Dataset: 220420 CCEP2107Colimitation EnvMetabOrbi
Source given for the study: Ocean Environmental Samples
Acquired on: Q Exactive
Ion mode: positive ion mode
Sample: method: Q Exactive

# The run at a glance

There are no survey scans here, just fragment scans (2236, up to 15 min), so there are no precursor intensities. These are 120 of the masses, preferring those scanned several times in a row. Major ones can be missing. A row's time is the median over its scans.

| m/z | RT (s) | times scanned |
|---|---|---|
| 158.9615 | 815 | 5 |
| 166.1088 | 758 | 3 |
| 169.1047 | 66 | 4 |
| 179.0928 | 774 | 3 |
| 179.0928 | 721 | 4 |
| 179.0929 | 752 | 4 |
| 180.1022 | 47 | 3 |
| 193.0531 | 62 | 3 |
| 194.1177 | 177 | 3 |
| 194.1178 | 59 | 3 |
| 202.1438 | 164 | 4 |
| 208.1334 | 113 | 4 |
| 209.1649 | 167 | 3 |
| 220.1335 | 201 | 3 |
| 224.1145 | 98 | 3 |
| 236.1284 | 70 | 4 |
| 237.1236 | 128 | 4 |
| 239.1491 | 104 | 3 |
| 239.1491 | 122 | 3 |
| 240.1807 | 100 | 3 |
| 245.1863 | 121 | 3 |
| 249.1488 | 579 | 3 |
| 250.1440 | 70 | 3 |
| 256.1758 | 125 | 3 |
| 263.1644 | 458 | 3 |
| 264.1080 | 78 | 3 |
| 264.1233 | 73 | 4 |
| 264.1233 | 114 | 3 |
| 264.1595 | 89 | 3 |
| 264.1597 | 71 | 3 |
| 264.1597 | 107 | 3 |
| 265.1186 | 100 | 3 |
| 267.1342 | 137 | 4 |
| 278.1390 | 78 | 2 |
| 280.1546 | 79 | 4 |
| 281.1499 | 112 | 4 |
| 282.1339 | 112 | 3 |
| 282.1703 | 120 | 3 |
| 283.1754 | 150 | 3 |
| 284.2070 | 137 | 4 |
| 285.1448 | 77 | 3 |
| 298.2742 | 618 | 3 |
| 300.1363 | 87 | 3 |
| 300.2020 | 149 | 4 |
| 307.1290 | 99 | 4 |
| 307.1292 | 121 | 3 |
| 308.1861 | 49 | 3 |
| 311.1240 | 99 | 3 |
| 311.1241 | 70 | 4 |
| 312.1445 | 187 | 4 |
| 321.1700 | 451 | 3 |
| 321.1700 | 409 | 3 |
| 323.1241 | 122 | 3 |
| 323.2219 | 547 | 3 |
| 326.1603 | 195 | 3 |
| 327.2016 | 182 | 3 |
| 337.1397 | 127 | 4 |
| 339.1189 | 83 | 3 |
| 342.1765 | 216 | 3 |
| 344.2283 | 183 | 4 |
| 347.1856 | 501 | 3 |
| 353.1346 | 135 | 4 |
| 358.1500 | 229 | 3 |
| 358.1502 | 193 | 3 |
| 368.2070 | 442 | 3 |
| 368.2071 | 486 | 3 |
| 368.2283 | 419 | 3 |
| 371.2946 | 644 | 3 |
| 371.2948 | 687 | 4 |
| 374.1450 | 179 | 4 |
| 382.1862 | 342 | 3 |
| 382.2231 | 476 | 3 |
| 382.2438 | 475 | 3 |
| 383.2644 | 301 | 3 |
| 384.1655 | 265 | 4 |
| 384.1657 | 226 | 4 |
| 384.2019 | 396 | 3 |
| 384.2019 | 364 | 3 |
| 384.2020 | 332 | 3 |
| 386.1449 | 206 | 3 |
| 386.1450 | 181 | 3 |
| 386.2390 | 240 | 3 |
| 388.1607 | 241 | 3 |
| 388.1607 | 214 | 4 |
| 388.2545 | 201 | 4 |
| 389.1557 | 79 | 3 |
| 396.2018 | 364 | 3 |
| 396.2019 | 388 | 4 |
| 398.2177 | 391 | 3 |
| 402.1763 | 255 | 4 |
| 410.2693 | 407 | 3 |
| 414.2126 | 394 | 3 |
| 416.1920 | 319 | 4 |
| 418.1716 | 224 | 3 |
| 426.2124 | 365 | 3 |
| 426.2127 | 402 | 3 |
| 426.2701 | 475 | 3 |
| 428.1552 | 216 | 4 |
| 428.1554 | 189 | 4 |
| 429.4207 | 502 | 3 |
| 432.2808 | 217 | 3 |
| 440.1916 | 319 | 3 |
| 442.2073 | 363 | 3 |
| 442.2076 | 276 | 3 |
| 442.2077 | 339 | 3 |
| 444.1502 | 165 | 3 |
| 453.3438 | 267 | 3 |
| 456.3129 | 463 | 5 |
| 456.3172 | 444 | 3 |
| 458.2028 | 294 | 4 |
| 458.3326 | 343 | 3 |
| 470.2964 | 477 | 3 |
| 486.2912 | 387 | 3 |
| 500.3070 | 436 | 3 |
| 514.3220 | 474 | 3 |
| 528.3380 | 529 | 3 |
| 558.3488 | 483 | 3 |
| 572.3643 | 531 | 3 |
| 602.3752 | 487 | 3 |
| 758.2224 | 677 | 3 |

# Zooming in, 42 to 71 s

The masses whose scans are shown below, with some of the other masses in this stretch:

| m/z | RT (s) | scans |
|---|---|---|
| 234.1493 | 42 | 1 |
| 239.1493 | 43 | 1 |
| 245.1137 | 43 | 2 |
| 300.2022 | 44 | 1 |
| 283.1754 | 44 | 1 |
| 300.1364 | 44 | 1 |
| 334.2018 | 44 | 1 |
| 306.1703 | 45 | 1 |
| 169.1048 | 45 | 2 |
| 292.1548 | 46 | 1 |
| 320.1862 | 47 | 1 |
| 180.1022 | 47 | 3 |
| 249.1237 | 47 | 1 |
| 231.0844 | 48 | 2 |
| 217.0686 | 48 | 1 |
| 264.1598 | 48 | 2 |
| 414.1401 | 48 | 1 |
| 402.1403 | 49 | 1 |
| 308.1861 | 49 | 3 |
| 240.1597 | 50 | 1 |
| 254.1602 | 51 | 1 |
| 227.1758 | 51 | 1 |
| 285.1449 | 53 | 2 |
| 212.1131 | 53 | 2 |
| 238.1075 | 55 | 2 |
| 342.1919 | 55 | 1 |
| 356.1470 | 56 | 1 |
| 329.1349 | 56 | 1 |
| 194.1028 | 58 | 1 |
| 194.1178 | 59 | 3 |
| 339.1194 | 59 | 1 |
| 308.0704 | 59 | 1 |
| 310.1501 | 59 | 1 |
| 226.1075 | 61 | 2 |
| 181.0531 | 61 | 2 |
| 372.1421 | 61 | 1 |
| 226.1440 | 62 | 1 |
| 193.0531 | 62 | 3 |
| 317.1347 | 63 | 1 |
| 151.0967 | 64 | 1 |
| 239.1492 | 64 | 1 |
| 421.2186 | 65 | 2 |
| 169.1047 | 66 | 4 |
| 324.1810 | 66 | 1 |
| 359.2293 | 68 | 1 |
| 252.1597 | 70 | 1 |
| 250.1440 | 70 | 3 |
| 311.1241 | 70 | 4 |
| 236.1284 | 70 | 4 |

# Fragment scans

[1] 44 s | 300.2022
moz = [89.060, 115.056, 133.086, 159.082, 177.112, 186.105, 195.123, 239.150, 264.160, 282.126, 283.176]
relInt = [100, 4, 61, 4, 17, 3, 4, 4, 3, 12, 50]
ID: Hexaethylene glycol, OCCOCCOCCOCCOCCOCCO; C12H26O7, [M+NH4]+. No standard was run. Likely class: Organooxygen compounds.
Peaks: 89.060 C4H9O2+ (piece *CCOCCO); 133.086 C6H13O3+ (piece *CCOCCOCCO); 195.123 C8H19O5+ (piece *OCCOCCOCCOCCO); 283.176 C12H27O7+
Ranked candidates for C12H26O7 [M+NH4]+: 93% Hexaethylene glycol, OCCOCCOCCOCCOCCOCCO; 7% something else

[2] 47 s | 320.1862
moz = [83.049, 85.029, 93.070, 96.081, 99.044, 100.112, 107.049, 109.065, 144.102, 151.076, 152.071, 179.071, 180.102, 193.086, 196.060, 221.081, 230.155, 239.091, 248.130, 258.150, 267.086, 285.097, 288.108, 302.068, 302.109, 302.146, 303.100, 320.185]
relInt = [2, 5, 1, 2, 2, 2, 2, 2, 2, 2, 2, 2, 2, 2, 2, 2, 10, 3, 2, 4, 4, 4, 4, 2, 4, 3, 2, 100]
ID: Best ion formula, uncertain: C18H26NO4+.
Peaks: 83.049 C5H7O+; 85.029 C4H5O2+; 93.070 C7H9+; 96.081 C6H10N+; 99.044 C5H7O2+; 100.112 C6H14N+; 107.049 C7H7O+; 109.065 C7H9O+; 144.102 C7H14NO2+; 151.076 C9H11O2+; 152.071 C8H10NO2+; 179.071 C10H11O3+; 180.102 C10H14NO2+; 193.086 C11H13O3+; 196.060 C9H10NO4+; 221.081 C12H13O4+; 230.155 C15H20NO+; 258.150 C16H20NO2+; 320.185 C18H26NO4+ (precursor)

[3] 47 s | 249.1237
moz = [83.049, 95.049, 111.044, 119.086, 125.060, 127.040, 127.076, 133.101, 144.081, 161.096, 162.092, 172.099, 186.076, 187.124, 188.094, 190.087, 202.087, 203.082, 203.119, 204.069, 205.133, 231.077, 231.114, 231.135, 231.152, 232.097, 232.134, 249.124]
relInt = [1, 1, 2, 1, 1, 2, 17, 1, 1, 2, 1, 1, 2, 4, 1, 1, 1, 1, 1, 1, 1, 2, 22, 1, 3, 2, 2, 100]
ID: Composition C13H17N2O3+; not identified further.
Peaks: 83.049 C5H7O+; 95.049 C6H7O+; 111.044 C6H7O2+; 119.086 C9H11+; 125.060 C7H9O2+; 127.040 C6H7O3+; 127.076 C7H11O2+; 133.101 C10H13+; 144.081 C10H10N+; 161.096 C11H13O+; 162.092 C10H12NO+; 187.124 C12H15N2+; 190.087 C11H12NO2+; 202.087 C12H12NO2+; 203.082 C11H11N2O2+; 203.119 C12H15N2O+; 205.133 C12H17N2O+; 231.114 C13H15N2O2+; 232.097 C13H14NO3+; 249.124 C13H17N2O3+ (precursor)

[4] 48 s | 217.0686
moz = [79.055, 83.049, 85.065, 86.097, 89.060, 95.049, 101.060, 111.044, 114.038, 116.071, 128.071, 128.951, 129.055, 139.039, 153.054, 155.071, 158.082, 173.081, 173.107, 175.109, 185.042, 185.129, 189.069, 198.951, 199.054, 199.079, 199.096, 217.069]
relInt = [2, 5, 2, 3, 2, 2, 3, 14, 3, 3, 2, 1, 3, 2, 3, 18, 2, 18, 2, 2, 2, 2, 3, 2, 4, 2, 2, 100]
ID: Neutral losses: CH4O to 185.042. Small ions: 153.054 C8H9O3+, 101.060 C5H9O2+, 89.060 C4H9O2+, 85.065 C5H9O+, 79.055 C6H7+.

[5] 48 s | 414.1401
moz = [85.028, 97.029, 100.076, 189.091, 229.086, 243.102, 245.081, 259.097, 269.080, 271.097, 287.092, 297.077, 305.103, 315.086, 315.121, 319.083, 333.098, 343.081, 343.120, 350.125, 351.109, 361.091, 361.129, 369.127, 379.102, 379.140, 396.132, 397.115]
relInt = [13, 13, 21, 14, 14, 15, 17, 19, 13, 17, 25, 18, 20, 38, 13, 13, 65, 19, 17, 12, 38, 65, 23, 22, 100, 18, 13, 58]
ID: Composition C18H24NO10+; not identified further.
Peaks: 85.028 C4H5O2+; 97.029 C5H5O2+; 189.091 C12H13O2+; 229.086 C14H13O3+; 243.102 C15H15O3+; 245.081 C14H13O4+; 259.097 C15H15O4+; 271.097 C16H15O4+; 287.092 C16H15O5+; 305.103 C16H17O6+; 315.086 C17H15O6+; 333.098 C17H17O7+; 351.109 C17H19O8+; 379.102 C18H19O9+

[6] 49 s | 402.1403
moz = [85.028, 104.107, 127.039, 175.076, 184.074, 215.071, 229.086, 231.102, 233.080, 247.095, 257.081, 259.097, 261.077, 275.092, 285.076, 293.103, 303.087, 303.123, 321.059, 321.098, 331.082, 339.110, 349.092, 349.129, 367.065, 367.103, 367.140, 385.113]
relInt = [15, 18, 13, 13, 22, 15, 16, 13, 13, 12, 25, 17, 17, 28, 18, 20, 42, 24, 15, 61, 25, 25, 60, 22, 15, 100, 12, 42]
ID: Ion C17H24NO10+, likely [M+NH4]+ of C17H20O10; structure open.
Peaks: 85.028 C4H5O2+; 127.039 C6H7O3+; 175.076 C11H11O2+; 215.071 C13H11O3+; 229.086 C14H13O3+; 231.102 C14H15O3+; 257.081 C15H13O4+; 259.097 C15H15O4+; 261.077 C14H13O5+; 275.092 C15H15O5+; 285.076 C16H13O5+; 303.087 C16H15O6+; 321.098 C16H17O7+; 331.082 C17H15O7+; 349.092 C17H17O8+; 367.103 C17H19O9+; 385.113 C17H21O10+

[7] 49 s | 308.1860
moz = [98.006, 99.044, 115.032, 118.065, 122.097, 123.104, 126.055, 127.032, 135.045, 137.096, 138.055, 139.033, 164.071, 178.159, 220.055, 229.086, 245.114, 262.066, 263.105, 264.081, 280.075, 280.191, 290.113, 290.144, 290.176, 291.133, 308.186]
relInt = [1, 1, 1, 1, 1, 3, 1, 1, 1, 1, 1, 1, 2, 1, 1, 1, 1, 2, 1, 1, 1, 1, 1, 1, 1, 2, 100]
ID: Best ion formula, uncertain: C17H26NO4+. A better scan would help confirm this.

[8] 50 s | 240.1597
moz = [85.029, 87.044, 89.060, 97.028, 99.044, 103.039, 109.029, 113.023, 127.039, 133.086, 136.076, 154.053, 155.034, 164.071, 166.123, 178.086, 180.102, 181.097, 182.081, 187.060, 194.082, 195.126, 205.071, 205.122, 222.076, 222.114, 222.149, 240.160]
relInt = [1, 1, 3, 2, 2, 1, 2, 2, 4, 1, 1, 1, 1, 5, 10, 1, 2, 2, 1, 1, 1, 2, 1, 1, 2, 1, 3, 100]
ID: Best ion formula, uncertain: C13H22NO3+.
Peaks: 85.029 C4H5O2+; 87.044 C4H7O2+; 97.028 C5H5O2+; 99.044 C5H7O2+; 103.039 C4H7O3+; 109.029 C6H5O2+; 113.023 C5H5O3+; 127.039 C6H7O3+; 136.076 C8H10NO+; 166.123 C10H16NO+; 178.086 C10H12NO2+; 180.102 C10H14NO2+; 182.081 C9H12NO3+; 195.126 C11H17NO2+•; 205.122 C13H17O2+; 222.149 C13H20NO2+; 240.160 C13H22NO3+ (precursor)

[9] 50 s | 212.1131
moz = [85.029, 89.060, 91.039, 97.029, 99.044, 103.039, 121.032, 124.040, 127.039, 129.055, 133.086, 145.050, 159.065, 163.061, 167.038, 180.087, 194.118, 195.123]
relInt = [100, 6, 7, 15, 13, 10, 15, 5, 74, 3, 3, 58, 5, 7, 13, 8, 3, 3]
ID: Ion C7H18NO6+, likely [M+NH4]+ of C7H14O6; structure open. Likely class: Organooxygen compounds.
Peaks: 85.029 C4H5O2+; 89.060 C4H9O2+; 91.039 C3H7O3+; 97.029 C5H5O2+; 99.044 C5H7O2+; 103.039 C4H7O3+; 127.039 C6H7O3+; 145.050 C6H9O4+; 159.065 C7H11O4+; 163.061 C6H11O5+; 180.087 C6H14NO5+
Ranked candidates for C7H14O6 [M+NH4]+: 49% Methyl beta-galactoside, COC1OC(CO)C(O)C(O)C1O; 11% 1-(5-hydroxy-4-methoxy-1,3-dioxan-2-yl)ethane-1,2-diol, COC1OC(C(O)CO)OCC1O; 40% something else

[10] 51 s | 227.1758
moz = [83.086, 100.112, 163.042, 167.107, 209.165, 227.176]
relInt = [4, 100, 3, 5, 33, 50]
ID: Composition C12H23N2O2+; not identified further.
Peaks: 83.086 C6H11+; 100.112 C6H14N+; 167.107 C10H15O2+; 209.165 C12H21N2O+; 227.176 C12H23N2O2+ (precursor)

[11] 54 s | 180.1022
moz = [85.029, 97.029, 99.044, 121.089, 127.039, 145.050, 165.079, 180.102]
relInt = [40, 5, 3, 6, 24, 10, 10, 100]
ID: Small ions: 99.044 C5H7O2+, 97.029 C5H5O2+, 85.029 C4H5O2+.

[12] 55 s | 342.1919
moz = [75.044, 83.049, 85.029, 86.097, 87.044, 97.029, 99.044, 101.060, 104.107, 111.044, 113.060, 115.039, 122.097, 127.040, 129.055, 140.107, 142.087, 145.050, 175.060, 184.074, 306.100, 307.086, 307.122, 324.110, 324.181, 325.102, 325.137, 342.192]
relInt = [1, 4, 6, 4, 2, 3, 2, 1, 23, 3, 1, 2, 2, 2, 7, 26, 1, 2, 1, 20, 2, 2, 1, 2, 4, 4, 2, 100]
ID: Tentative formulas, best first: C17H28NO6+, score 0.90. Assuming C17H28NO6+: fragments: 324.181 C17H26NO5+, 175.060 C7H11O5+, 145.050 C6H9O4+, 142.087 C7H12NO2+, 140.107 C8H14NO+, 129.055 C6H9O3+, 127.040 C6H7O3+, 122.097 C8H12N+, 115.039 C5H7O3+, 113.060 C6H9O2+, 111.044 C6H7O2+, 104.107 C5H14NO+, 101.060 C5H9O2+, 99.044 C5H7O2+, 97.029 C5H5O2+, 87.044 C4H7O2+, 86.097 C5H12N+, 85.029 C4H5O2+, 83.049 C5H7O+, 75.044 C3H7O2+. Neutral losses: H2O to 324.181.

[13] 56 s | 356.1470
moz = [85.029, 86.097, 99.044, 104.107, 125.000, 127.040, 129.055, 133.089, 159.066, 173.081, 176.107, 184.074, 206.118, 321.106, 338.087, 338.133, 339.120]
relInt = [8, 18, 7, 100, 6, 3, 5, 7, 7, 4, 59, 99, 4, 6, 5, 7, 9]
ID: A weak lead: LPC 5:1;O, C13H26NO8P, [M+H]+.
Peaks: 85.029 C4H5O2+; 86.097 C5H12N+; 99.044 C5H7O2+; 104.107 C5H14NO+; 125.000 C2H6O4P+; 129.055 C6H9O3+; 159.066 C7H11O4+; 173.081 C8H13O4+; 176.107 C11H14NO+; 184.074 C5H15NO4P+; 339.120 C13H24O8P+

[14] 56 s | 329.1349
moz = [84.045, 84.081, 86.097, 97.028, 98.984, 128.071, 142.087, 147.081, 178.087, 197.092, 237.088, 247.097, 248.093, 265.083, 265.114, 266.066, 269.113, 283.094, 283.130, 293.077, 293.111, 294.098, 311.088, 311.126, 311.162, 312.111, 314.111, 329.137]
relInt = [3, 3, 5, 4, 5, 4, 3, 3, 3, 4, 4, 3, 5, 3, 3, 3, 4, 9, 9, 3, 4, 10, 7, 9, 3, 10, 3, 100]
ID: Neutral losses: H2O + NH3 to 294.098, CH2O2 to 283.130, C2H6O to 283.094, C5H8O4 to 197.092. Small ions: 142.087 C7H12NO2+, 128.071 C6H10NO2+, 97.028 C5H5O2+, 86.097 C5H12N+, 84.081 C5H10N+, 84.045 C4H6NO+. Possible markers: 86.097 (leucine or isoleucine immonium), 84.081 (lysine or pipecolate immonium), 84.045 (glutamate or glutamine fragment).

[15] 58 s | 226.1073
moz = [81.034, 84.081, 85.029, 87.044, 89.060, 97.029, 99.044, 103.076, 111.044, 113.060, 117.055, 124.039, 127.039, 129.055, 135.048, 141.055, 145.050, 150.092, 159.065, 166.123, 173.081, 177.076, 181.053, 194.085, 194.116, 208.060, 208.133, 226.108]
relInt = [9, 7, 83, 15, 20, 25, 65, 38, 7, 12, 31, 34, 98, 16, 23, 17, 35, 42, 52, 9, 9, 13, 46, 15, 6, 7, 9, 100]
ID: Tentative formulas, best first: C11H16NO4+, score 0.90. The first would be C11H15NO4 as [M+H]+. Assuming C11H16NO4+: fragments: 173.081 C8H13O4+, 159.065 C7H11O4+, 150.092 C9H12NO+, 145.050 C6H9O4+, 141.055 C7H9O3+, 129.055 C6H9O3+, 127.039 C6H7O3+, 124.039 C6H6NO2+, 117.055 C5H9O3+, 113.060 C6H9O2+, 111.044 C6H7O2+, 103.076 C5H11O2+, 99.044 C5H7O2+, 97.029 C5H5O2+, 89.060 C4H9O2+, 87.044 C4H7O2+, 85.029 C4H5O2+, 84.081 C5H10N+, 81.034 C5H5O+.

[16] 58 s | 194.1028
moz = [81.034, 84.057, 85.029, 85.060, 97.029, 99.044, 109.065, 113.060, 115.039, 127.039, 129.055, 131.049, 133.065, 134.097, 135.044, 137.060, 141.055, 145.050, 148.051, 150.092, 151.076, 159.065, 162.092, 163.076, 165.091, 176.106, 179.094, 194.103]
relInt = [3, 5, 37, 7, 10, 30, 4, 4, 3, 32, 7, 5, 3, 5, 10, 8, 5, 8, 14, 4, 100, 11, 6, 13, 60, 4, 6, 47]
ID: Composition C7H16NO5+; not identified further. A better scan would help confirm this.

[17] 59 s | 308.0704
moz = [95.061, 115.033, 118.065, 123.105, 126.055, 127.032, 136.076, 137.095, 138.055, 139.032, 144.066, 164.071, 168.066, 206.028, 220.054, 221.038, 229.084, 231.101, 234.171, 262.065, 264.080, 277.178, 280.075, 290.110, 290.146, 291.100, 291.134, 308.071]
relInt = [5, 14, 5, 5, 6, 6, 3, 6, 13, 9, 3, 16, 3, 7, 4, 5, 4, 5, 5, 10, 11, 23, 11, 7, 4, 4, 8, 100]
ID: Ion C13H14N3O4S+, likely [M+H]+ of C13H13N3O4S; structure open.
Peaks: 95.061 C5H7N2+; 115.033 C4H7N2S+; 118.065 C8H8N+; 126.055 C6H8NO2+; 127.032 C5H7N2S+; 136.076 C8H10NO+; 137.095 C7H11N3+•; 138.055 C7H8NO2+; 139.032 C6H7N2S+; 144.066 C6H10NO3+; 164.071 C9H10NO2+; 168.066 C8H10NO3+; 206.028 C10H8NO2S+; 220.054 C10H10N3OS+; 221.038 C10H9N2O2S+; 229.084 C12H11N3O2+•; 231.101 C12H13N3O2+•; 262.065 C12H12N3O2S+; 264.080 C12H14N3O2S+; 280.075 C12H14N3O3S+; 308.071 C13H14N3O4S+ (precursor)

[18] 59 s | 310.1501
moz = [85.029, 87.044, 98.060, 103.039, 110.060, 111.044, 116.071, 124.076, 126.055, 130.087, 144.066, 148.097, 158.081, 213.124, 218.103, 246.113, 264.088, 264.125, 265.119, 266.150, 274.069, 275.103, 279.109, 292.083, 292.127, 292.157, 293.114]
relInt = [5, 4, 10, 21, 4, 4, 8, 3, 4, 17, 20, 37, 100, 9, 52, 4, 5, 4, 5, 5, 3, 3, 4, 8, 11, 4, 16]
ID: Ion C12H24NO8+, likely [M+H]+ of C12H23NO8; structure open.
Peaks: 85.029 C4H5O2+; 87.044 C4H7O2+; 98.060 C5H8NO+; 103.039 C4H7O3+; 110.060 C6H8NO+; 111.044 C6H7O2+; 116.071 C5H10NO2+; 130.087 C6H12NO2+; 144.066 C6H10NO3+; 148.097 C6H14NO3+; 158.081 C7H12NO3+; 218.103 C9H16NO5+
Ranked candidates for C12H23NO8 [M+H]+: 7% COC1OC(CC2(CO)NCC(O)C2O)C(O)C(O)C1O; 5% COC1OC(CN2CC(O)C(O)C2CO)C(O)C(O)C1O; 88% something else

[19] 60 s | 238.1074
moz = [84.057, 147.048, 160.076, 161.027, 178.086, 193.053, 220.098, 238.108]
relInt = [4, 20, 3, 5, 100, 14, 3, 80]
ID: Ion C12H16NO4+, likely [M+H]+ of C12H15NO4; structure open.
Peaks: 178.086 C10H12NO2+; 238.108 C12H16NO4+ (precursor)

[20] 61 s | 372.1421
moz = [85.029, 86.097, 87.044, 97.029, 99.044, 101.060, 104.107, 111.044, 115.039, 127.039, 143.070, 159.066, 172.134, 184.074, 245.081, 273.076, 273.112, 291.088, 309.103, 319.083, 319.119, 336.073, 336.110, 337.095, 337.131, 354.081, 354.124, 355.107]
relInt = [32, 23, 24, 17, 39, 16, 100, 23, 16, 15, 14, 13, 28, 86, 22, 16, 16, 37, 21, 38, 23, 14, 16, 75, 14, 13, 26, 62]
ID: Small ions: 172.134 C9H18NO2+, 159.066 C7H11O4+, 143.070 C7H11O3+, 127.039 C6H7O3+, 115.039 C5H7O3+, 111.044 C6H7O2+, 104.107 C5H14NO+, 101.060 C5H9O2+, 99.044 C5H7O2+, 97.029 C5H5O2+, 87.044 C4H7O2+, 86.097 C5H12N+, 85.029 C4H5O2+. Possible markers: 104.107 (choline).

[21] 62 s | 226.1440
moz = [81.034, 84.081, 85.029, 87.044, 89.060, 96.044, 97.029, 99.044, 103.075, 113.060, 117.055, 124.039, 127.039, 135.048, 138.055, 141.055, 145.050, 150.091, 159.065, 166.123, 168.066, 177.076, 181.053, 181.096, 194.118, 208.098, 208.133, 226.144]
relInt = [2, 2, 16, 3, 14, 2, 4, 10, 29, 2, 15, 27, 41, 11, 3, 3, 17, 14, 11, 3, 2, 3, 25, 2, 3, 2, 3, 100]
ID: Formula only (level 4): C12H19NO3, [M+H]+.
Peaks: 81.034 C5H5O+; 84.081 C5H10N+; 85.029 C4H5O2+; 87.044 C4H7O2+; 96.044 C5H6NO+; 97.029 C5H5O2+; 99.044 C5H7O2+; 103.075 C5H11O2+; 113.060 C6H9O2+; 117.055 C5H9O3+; 124.039 C6H6NO2+; 127.039 C6H7O3+; 138.055 C7H8NO2+; 141.055 C7H9O3+; 150.091 C9H12NO+; 166.123 C10H16NO+; 168.066 C8H10NO3+; 194.118 C11H16NO2+; 208.133 C12H18NO2+; 226.144 C12H20NO3+ (precursor)

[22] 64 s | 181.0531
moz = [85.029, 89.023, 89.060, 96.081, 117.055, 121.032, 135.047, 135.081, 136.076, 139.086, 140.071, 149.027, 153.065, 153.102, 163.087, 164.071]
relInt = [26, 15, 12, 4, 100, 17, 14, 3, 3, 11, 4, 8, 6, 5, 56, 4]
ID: Ion C6H13O4S+, likely [M+H]+ of C6H12O4S; structure open.
Peaks: 85.029 C4H5O2+; 89.023 C3H5O3+; 89.060 C4H9O2+; 117.055 C5H9O3+; 121.032 C4H9O2S+; 135.047 C5H11O2S+; 149.027 C5H9O3S+

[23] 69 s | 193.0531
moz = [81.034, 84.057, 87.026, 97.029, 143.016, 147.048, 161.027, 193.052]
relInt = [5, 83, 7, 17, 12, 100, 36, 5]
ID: Ion C7H13O4S+, likely [M+H]+ of C7H12O4S; structure open.
Peaks: 81.034 C5H5O+; 87.026 C4H7S+; 97.029 C5H5O2+; 143.016 C6H7O2S+; 147.048 C6H11O2S+; 161.027 C6H9O3S+; 193.052 C7H13O4S+ (precursor)

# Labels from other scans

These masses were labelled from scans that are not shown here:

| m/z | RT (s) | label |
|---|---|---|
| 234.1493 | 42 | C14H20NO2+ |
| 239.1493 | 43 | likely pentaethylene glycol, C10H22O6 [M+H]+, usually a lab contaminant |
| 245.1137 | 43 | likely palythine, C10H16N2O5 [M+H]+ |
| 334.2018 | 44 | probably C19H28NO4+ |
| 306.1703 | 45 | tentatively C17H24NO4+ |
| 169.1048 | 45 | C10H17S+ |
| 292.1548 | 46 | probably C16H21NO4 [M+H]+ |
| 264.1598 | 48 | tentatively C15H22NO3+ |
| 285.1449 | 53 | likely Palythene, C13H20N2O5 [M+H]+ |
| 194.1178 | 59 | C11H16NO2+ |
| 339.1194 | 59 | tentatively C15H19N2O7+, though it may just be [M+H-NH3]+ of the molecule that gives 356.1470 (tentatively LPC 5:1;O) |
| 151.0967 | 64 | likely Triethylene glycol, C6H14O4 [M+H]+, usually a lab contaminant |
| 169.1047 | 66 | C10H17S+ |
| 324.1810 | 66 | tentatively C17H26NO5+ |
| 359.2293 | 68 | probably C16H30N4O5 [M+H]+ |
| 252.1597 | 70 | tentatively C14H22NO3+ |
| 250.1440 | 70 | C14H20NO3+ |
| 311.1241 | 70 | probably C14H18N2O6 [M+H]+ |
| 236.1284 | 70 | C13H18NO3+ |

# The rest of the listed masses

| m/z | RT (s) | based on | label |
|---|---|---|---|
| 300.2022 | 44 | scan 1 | Hexaethylene glycol, C12H26O7 [M+NH4]+, usually a lab contaminant |
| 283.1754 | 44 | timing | probably [M+H]+ of the molecule that gives 300.2022 (Hexaethylene glycol), usually a lab contaminant |
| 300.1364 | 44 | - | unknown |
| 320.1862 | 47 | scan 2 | tentatively C18H26NO4+ |
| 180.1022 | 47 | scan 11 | unknown |
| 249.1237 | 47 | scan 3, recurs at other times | C13H17N2O3+ (perhaps background, or a peak's tail) |
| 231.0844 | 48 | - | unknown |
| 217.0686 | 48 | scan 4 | unknown |
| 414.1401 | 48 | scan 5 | C18H24NO10+ |
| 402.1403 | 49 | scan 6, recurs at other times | probably C17H20O10 [M+NH4]+ (perhaps background, or a peak's tail) |
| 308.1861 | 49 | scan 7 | tentatively C17H26NO4+ |
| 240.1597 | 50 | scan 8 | tentatively C13H22NO3+ |
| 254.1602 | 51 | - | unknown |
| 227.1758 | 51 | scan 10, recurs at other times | C12H23N2O2+ (perhaps background, or a peak's tail) |
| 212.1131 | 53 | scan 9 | probably C7H14O6 [M+NH4]+ |
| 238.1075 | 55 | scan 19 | probably C12H15NO4 [M+H]+ |
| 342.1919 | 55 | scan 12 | unknown |
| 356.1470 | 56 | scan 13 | tentatively LPC 5:1;O, C13H26NO8P [M+H]+ |
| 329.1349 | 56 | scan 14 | unknown |
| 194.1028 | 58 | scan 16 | probably C7H16NO5+ |
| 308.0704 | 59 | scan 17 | probably C13H13N3O4S [M+H]+ |
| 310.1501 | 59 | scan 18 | probably C12H23NO8 [M+H]+ |
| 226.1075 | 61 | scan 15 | unknown |
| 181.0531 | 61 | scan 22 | probably C6H12O4S [M+H]+ |
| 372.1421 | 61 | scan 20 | unknown |
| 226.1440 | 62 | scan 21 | probably C12H19NO3 [M+H]+ |
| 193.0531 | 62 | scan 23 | probably C7H12O4S [M+H]+ |
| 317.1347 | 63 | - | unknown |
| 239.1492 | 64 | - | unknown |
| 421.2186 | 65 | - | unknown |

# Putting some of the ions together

- At 44 s, 2 masses probably come from one molecule, Hexaethylene glycol (C12H26O7), usually a lab contaminant: 300.2022 [M+NH4]+ and 283.1754 [M+H]+.